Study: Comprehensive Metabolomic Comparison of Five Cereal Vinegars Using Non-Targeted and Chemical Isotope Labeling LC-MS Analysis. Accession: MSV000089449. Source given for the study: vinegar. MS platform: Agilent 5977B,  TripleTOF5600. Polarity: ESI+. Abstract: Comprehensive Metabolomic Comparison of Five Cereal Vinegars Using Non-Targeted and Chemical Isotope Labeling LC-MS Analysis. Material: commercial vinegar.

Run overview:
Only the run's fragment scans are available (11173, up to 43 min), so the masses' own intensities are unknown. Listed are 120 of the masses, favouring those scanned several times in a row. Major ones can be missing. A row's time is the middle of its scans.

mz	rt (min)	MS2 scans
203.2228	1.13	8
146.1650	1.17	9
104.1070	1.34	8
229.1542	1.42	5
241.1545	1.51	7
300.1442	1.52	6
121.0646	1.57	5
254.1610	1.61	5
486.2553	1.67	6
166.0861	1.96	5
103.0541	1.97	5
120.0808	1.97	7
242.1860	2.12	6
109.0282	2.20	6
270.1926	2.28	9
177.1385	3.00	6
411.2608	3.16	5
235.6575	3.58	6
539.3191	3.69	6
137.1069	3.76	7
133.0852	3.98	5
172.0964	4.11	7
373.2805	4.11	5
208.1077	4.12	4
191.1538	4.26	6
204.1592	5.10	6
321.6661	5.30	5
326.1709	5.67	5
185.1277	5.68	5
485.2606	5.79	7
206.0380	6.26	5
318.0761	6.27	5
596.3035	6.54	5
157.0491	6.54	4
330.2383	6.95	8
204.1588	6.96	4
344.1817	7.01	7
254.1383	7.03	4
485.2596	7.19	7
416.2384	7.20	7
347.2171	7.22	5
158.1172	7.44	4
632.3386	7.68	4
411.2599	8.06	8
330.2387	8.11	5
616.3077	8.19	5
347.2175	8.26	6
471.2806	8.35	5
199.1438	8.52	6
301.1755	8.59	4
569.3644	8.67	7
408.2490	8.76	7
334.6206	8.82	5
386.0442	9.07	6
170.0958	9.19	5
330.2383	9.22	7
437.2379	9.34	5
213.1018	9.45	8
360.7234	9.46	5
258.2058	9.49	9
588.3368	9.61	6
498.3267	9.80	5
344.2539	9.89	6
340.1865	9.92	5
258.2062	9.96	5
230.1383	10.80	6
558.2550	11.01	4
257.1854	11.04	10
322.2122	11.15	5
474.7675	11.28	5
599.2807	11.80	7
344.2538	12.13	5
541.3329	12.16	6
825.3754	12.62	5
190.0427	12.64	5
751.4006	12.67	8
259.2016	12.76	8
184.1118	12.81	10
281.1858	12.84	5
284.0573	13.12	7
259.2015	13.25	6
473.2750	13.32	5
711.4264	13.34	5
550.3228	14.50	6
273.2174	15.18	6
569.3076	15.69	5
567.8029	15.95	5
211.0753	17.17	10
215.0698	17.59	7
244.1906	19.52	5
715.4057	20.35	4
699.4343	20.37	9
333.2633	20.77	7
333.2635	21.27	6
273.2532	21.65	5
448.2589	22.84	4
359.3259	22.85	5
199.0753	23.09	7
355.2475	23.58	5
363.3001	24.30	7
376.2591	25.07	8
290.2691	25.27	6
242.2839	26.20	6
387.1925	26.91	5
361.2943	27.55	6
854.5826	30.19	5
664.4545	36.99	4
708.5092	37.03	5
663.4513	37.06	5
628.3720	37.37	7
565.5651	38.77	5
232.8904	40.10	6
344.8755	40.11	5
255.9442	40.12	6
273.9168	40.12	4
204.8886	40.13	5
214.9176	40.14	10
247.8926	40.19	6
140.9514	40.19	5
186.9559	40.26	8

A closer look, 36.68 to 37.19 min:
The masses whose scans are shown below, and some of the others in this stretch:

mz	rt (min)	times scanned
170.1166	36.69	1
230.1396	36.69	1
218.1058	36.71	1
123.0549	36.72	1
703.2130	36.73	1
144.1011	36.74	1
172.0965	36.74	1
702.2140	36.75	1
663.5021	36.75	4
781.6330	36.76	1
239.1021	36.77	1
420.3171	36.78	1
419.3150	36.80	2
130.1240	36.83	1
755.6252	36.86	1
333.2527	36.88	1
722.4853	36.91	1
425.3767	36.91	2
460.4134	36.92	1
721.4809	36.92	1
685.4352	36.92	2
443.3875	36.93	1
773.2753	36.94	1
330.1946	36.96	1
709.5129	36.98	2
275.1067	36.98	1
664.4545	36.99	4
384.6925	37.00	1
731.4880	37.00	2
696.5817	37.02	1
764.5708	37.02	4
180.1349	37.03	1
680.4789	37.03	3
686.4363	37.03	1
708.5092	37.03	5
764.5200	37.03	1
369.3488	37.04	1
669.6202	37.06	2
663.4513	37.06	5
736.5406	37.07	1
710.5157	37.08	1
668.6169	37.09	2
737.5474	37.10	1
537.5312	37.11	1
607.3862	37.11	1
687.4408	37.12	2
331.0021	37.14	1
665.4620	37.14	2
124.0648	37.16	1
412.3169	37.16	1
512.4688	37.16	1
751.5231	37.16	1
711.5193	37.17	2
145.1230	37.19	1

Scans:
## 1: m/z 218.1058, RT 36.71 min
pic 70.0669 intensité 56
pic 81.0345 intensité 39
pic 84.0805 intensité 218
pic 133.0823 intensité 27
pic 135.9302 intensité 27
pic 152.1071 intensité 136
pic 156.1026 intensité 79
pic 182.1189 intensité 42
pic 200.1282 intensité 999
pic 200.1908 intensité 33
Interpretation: Low-mass fragments fit 84.0805 C5H10N+. Possible markers: 84.0805 (lysine or pipecolate immonium).

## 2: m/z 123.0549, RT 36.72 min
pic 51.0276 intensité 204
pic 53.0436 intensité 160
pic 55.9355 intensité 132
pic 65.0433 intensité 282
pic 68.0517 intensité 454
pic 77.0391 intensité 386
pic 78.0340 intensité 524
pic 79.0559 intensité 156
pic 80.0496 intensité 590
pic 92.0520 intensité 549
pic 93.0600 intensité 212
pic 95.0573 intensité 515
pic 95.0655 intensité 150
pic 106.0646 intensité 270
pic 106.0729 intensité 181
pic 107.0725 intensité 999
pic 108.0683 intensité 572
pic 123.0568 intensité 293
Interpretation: Ion C6H7N2O+, likely [M+H]+ of C6H6N2O; structure open. Some main peaks are unassigned, so the spectrum may be mixed.

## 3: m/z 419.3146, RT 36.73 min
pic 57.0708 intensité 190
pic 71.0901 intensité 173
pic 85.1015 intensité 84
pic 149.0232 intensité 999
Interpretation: Ion C26H43O4+, likely [M+H]+ of C26H42O4; structure open. Likely class: Benzene and substituted derivatives.
Assigned peaks:
  149.0232: C8H5O3+
  85.1015: C6H13+
  57.0708: C4H9+

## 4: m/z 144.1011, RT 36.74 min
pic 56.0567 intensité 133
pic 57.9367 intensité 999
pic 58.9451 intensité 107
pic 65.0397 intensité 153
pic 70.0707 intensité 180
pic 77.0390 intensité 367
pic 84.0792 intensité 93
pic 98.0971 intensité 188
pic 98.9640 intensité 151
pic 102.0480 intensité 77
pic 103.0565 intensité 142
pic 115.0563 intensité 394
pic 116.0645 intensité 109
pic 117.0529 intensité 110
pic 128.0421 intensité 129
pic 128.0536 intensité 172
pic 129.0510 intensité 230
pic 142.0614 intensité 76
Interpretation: Best ion formula, uncertain: C7H14NO2+.

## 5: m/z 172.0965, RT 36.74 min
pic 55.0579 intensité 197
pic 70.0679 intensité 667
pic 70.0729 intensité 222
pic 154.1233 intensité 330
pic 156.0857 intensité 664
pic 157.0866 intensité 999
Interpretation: Best ion formula, uncertain: C8H14NO3+.

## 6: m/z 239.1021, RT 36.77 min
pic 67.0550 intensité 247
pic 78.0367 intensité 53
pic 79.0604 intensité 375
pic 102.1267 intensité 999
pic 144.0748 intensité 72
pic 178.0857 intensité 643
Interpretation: Low-mass fragments fit 67.0550 C5H7+.

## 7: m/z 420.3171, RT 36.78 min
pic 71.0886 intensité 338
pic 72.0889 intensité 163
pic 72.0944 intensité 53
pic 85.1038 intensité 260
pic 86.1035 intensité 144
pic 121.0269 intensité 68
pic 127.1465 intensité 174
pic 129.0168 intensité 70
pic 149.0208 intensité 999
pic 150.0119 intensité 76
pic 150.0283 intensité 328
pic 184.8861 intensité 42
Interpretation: Ion formula C26H43O4+; adduct and structure open. The selected precursor is its M+1 isotope peak.

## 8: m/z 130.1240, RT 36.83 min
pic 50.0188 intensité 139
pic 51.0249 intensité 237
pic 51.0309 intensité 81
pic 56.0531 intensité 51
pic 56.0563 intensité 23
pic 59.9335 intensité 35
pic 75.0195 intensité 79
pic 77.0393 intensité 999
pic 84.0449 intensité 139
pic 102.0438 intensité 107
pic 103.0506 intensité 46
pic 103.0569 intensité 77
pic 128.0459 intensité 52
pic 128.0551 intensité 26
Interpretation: No annotation.

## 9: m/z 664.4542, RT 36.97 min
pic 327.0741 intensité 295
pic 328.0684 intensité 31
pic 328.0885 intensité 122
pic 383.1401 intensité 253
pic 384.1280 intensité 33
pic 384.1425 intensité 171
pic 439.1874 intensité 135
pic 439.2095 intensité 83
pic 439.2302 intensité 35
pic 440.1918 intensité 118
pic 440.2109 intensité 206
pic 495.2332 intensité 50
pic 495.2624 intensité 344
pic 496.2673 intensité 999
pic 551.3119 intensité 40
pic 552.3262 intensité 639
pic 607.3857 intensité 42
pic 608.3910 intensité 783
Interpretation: Ion formula C42H64O4P+; adduct and structure open. The selected precursor is its M+1 isotope peak.

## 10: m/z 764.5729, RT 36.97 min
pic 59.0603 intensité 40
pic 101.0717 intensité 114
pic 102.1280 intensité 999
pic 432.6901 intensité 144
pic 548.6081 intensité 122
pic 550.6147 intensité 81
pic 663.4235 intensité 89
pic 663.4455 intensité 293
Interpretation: Low-mass fragments fit 102.1280 C6H16N+, 101.0717 C4H9N2O+.

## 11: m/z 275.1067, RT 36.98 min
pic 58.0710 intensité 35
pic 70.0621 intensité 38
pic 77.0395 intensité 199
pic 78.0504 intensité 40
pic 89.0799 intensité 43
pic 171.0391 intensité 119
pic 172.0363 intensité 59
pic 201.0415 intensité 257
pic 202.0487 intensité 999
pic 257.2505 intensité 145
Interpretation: Low-mass fragments fit 171.0391 C6H7N2O4+, 77.0395 C6H5+.

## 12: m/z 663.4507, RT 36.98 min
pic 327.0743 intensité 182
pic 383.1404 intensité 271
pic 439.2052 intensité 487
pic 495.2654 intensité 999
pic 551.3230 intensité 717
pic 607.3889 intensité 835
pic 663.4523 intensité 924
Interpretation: [M+H]+, C42H63O4P, CC(C)(C)c1ccc(OP(=O)(Oc2ccc(C(C)(C)C)cc2C(C)(C)C)Oc2ccc(C(C)(C)C)cc2C(C)(C)C)c(C(C)(C)C)c1, Tris(2,4-di-tert-butylphenyl)phosphate [level 2].
Assigned peaks:
  663.4523: precursor
  607.3889: C38H56O4P+ (loss of C4H8)
  495.2654: C30H40O4P+
  439.2052: C26H32O4P+
  383.1404: C22H24O4P+

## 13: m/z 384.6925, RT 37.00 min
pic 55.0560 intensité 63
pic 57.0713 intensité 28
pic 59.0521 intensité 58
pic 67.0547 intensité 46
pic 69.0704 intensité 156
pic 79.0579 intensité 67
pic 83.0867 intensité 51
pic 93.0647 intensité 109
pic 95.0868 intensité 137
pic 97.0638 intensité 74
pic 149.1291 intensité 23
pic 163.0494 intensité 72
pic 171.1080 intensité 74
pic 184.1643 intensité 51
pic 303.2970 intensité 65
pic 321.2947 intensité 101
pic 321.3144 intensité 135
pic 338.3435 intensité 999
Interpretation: Low-mass fragments fit 95.0868 C7H11+, 83.0867 C6H11+, 69.0704 C5H9+.

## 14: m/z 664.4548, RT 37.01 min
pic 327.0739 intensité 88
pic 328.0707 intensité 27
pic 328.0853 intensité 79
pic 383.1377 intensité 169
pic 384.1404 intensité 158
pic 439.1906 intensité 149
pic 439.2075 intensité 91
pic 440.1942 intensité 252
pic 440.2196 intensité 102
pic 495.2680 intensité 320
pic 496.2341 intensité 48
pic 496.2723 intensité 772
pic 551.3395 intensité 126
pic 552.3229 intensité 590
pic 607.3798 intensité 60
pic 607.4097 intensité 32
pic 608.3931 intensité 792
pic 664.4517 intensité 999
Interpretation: Ion formula C42H64O4P+; adduct and structure open. The selected precursor is its M+1 isotope peak.

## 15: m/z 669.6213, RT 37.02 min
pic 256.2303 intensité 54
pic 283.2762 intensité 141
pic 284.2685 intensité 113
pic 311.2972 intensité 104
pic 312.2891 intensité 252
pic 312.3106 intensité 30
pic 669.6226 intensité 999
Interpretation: Ion formula C41H82NO5+; adduct and structure open. The selected precursor is its M+1 isotope peak.

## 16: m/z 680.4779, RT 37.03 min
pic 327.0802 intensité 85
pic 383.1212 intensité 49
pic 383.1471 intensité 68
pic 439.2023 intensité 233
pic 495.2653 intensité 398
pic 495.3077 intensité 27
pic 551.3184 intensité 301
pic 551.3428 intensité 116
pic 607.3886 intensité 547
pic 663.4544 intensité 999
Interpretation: Appears at about the same time as scan 12, and the two masses fit one molecule, C42H63O4P, as [M+H]+ there and [M+NH4]+ here. [M+NH4]+ of C42H63O4P; best candidate, uncertain: Tris(2,4-di-tert-butylphenyl)phosphate, CC(C)(C)c1ccc(OP(=O)(Oc2ccc(C(C)(C)C)cc2C(C)(C)C)Oc2ccc(C(C)(C)C)cc2C(C)(C)C)c(C(C)(C)C)c1. Likely class: Organic phosphoric acids and derivatives.
Assigned peaks:
  663.4544: C42H64O4P+ (loss of NH3)
  607.3886: C38H56O4P+ (loss of C4H11N)
  495.2653: C30H40O4P+
  439.2023: C26H32O4P+
Chance of each structure for C42H63O4P [M+NH4]+:
  Tris(2,4-di-tert-butylphenyl)phosphate, CC(C)(C)c1ccc(OP(=O)(Oc2ccc(C(C)(C)C)cc2C(C)(C)C)Oc2ccc(C(C)(C)C)cc2C(C)(C)C)c(C(C)(C)C)c1 70%
  tris(3,5-ditert-butylphenyl) phosphate, CC(C)(C)c1cc(OP(=O)(Oc2cc(C(C)(C)C)cc(C(C)(C)C)c2)Oc2cc(C(C)(C)C)cc(C(C)(C)C)c2)cc(C(C)(C)C)c1 4%
  something else 26%

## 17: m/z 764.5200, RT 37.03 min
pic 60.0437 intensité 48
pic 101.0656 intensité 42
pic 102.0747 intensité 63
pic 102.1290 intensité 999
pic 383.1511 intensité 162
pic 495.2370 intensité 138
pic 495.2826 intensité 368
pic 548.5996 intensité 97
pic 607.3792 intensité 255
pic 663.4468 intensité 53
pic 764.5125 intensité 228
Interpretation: Best ion formula, uncertain: C43H75NO8P+.
Assigned peaks:
  607.3792: C34H56O7P+
  495.2370: C25H38NO7P+•

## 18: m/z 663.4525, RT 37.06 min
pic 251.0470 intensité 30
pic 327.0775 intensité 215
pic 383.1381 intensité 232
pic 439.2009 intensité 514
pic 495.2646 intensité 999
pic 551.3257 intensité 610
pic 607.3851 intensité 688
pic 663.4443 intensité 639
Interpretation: Level 2: Tris(2,4-di-tert-butylphenyl)phosphate | C42H63O4P | [M+H]+ | CC(C)(C)c1ccc(OP(=O)(Oc2ccc(C(C)(C)C)cc2C(C)(C)C)Oc2ccc(C(C)(C)C)cc2C(C)(C)C)c(C(C)(C)C)c1. (Organic phosphoric acids and derivatives).
Assigned peaks:
  551.3257: C34H48O4P+
  495.2646: C30H40O4P+
  439.2009: C26H32O4P+

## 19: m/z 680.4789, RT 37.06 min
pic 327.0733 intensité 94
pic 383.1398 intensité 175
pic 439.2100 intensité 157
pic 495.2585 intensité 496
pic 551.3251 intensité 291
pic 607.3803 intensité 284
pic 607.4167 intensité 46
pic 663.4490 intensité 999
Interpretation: Elutes with scan 12, and the two masses fit one molecule, C42H63O4P, as [M+H]+ there and [M+NH4]+ here. So this ion is probably C42H67NO4P+.

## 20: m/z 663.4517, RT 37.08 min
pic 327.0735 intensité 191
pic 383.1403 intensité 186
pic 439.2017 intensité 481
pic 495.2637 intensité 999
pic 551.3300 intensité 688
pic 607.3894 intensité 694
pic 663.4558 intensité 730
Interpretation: Putatively Tris(2,4-di-tert-butylphenyl)phosphate (C42H63O4P, [M+H]+): CC(C)(C)c1ccc(OP(=O)(Oc2ccc(C(C)(C)C)cc2C(C)(C)C)Oc2ccc(C(C)(C)C)cc2C(C)(C)C)c(C(C)(C)C)c1. Compound class: Organic acids and derivatives > Organic phosphoric acids and derivatives.
Assigned peaks:
  663.4558: precursor
  607.3894: C38H56O4P+ (loss of C4H8)
  551.3300: C34H48O4P+
  495.2637: C30H40O4P+
  439.2017: C26H32O4P+
  383.1403: C22H24O4P+

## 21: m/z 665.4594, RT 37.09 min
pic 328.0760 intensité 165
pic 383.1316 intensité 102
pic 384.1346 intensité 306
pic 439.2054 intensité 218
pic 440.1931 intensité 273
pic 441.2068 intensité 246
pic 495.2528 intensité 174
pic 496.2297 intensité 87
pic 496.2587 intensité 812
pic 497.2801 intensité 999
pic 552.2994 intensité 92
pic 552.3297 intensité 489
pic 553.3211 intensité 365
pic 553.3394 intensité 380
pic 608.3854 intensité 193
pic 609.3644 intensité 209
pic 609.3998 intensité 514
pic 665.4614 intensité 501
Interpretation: Best ion formula, uncertain: C42H64O4P+. The selected precursor is its M+2 isotope peak.

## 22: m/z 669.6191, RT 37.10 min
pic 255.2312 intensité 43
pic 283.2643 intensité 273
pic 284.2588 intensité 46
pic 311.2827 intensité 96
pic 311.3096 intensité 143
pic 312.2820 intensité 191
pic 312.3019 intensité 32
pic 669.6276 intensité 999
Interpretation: Ion formula C41H82NO5+; adduct and structure open. The selected precursor is its M+1 isotope peak.

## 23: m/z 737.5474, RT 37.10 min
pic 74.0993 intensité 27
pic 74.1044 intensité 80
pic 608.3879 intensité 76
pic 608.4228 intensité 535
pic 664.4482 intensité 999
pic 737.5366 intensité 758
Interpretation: Tentative formulas, best first: C43H78O7P+ 0.10.

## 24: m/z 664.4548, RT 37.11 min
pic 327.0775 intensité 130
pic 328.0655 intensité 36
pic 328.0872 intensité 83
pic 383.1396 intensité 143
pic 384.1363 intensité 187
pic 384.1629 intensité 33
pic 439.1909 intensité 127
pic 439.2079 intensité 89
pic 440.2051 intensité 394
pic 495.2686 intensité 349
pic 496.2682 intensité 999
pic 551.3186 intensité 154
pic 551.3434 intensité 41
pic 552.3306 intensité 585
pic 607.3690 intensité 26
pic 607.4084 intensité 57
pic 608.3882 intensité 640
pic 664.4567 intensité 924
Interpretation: Ion formula C42H64O4P+; adduct and structure open. The selected precursor is its M+1 isotope peak.

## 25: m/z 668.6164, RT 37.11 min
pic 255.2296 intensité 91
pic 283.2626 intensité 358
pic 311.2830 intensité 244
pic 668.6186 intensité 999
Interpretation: Best ion formula, uncertain: C41H82NO5+.
Assigned peaks:
  668.6186: precursor
  283.2626: C18H35O2+

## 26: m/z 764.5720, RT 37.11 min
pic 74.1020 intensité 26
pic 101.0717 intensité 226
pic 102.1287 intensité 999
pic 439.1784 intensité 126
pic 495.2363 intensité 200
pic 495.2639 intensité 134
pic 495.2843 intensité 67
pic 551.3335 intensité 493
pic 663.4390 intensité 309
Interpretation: Low-mass fragments fit 102.1287 C6H16N+, 101.0717 C4H9N2O+.

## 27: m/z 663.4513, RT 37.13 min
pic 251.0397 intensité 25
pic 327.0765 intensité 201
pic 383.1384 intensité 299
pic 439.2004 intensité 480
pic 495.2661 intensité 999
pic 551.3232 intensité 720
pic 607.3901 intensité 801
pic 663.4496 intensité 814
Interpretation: Tris(2,4-di-tert-butylphenyl)phosphate, C42H63O4P, [M+H]+, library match (level 2). SMILES CC(C)(C)c1ccc(OP(=O)(Oc2ccc(C(C)(C)C)cc2C(C)(C)C)Oc2ccc(C(C)(C)C)cc2C(C)(C)C)c(C(C)(C)C)c1.
Assigned peaks:
  663.4496: precursor
  607.3901: C38H56O4P+ (loss of C4H8)
  495.2661: C30H40O4P+
  383.1384: C22H24O4P+

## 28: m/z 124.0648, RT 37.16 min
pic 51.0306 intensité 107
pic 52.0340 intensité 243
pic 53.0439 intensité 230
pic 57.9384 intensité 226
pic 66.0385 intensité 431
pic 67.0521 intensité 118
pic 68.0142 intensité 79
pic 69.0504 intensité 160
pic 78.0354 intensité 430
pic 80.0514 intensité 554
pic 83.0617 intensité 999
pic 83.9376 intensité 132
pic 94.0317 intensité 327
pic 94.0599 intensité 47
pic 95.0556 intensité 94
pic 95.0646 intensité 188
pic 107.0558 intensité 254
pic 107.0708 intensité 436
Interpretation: Low-mass fragments fit 68.0142 C3H2NO+.

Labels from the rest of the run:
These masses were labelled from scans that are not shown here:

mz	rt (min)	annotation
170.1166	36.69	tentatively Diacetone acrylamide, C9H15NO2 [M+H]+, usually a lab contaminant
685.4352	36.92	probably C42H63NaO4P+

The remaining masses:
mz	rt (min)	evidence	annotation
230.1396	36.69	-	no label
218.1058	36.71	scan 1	no label
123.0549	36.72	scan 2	probably C6H6N2O [M+H]+ (the spectrum may be mixed)
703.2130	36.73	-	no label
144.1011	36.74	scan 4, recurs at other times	tentatively C7H14NO2+ (perhaps background, or a peak's tail)
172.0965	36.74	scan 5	tentatively C8H14NO3+
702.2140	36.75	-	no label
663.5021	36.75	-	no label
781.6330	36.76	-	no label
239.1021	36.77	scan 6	no label
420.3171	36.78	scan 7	perhaps an isotope peak of C26H43O4+
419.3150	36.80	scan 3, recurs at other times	probably C26H42O4 [M+H]+ (perhaps background, or a peak's tail)
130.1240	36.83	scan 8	no label
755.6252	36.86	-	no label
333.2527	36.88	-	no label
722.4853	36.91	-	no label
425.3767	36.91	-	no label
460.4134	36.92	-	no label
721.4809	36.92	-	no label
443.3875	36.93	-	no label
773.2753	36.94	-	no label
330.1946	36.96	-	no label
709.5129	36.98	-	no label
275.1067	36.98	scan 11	no label
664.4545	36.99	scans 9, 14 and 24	perhaps an isotope peak of C42H64O4P+
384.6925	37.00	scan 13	no label
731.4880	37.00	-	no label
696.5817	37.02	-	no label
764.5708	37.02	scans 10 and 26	no label
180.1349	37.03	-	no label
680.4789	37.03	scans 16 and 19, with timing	probably [M+NH4]+ of the molecule that gives 663.4513 (putatively Tris(2,4-di-tert-butylphenyl)phosphate), usually a lab contaminant
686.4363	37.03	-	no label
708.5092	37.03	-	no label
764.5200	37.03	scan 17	tentatively C43H75NO8P+
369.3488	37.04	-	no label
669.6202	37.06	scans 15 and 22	perhaps an isotope peak of C41H82NO5+
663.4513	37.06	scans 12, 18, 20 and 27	putatively Tris(2,4-di-tert-butylphenyl)phosphate, C42H63O4P [M+H]+, usually a lab contaminant
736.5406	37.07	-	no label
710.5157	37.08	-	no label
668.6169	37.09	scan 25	tentatively C41H82NO5+
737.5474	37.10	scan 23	no label
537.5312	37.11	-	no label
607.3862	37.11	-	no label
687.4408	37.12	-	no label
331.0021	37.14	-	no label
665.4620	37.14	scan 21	perhaps an isotope peak of C42H64O4P+
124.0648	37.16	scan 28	no label
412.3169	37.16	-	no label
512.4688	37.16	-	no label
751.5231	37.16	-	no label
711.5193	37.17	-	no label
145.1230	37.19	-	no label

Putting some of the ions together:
- At 37.06 min, 2 masses probably come from one molecule, putatively Tris(2,4-di-tert-butylphenyl)phosphate (C42H63O4P), usually a lab contaminant: 663.4513 [M+H]+ and 680.4789 [M+NH4]+.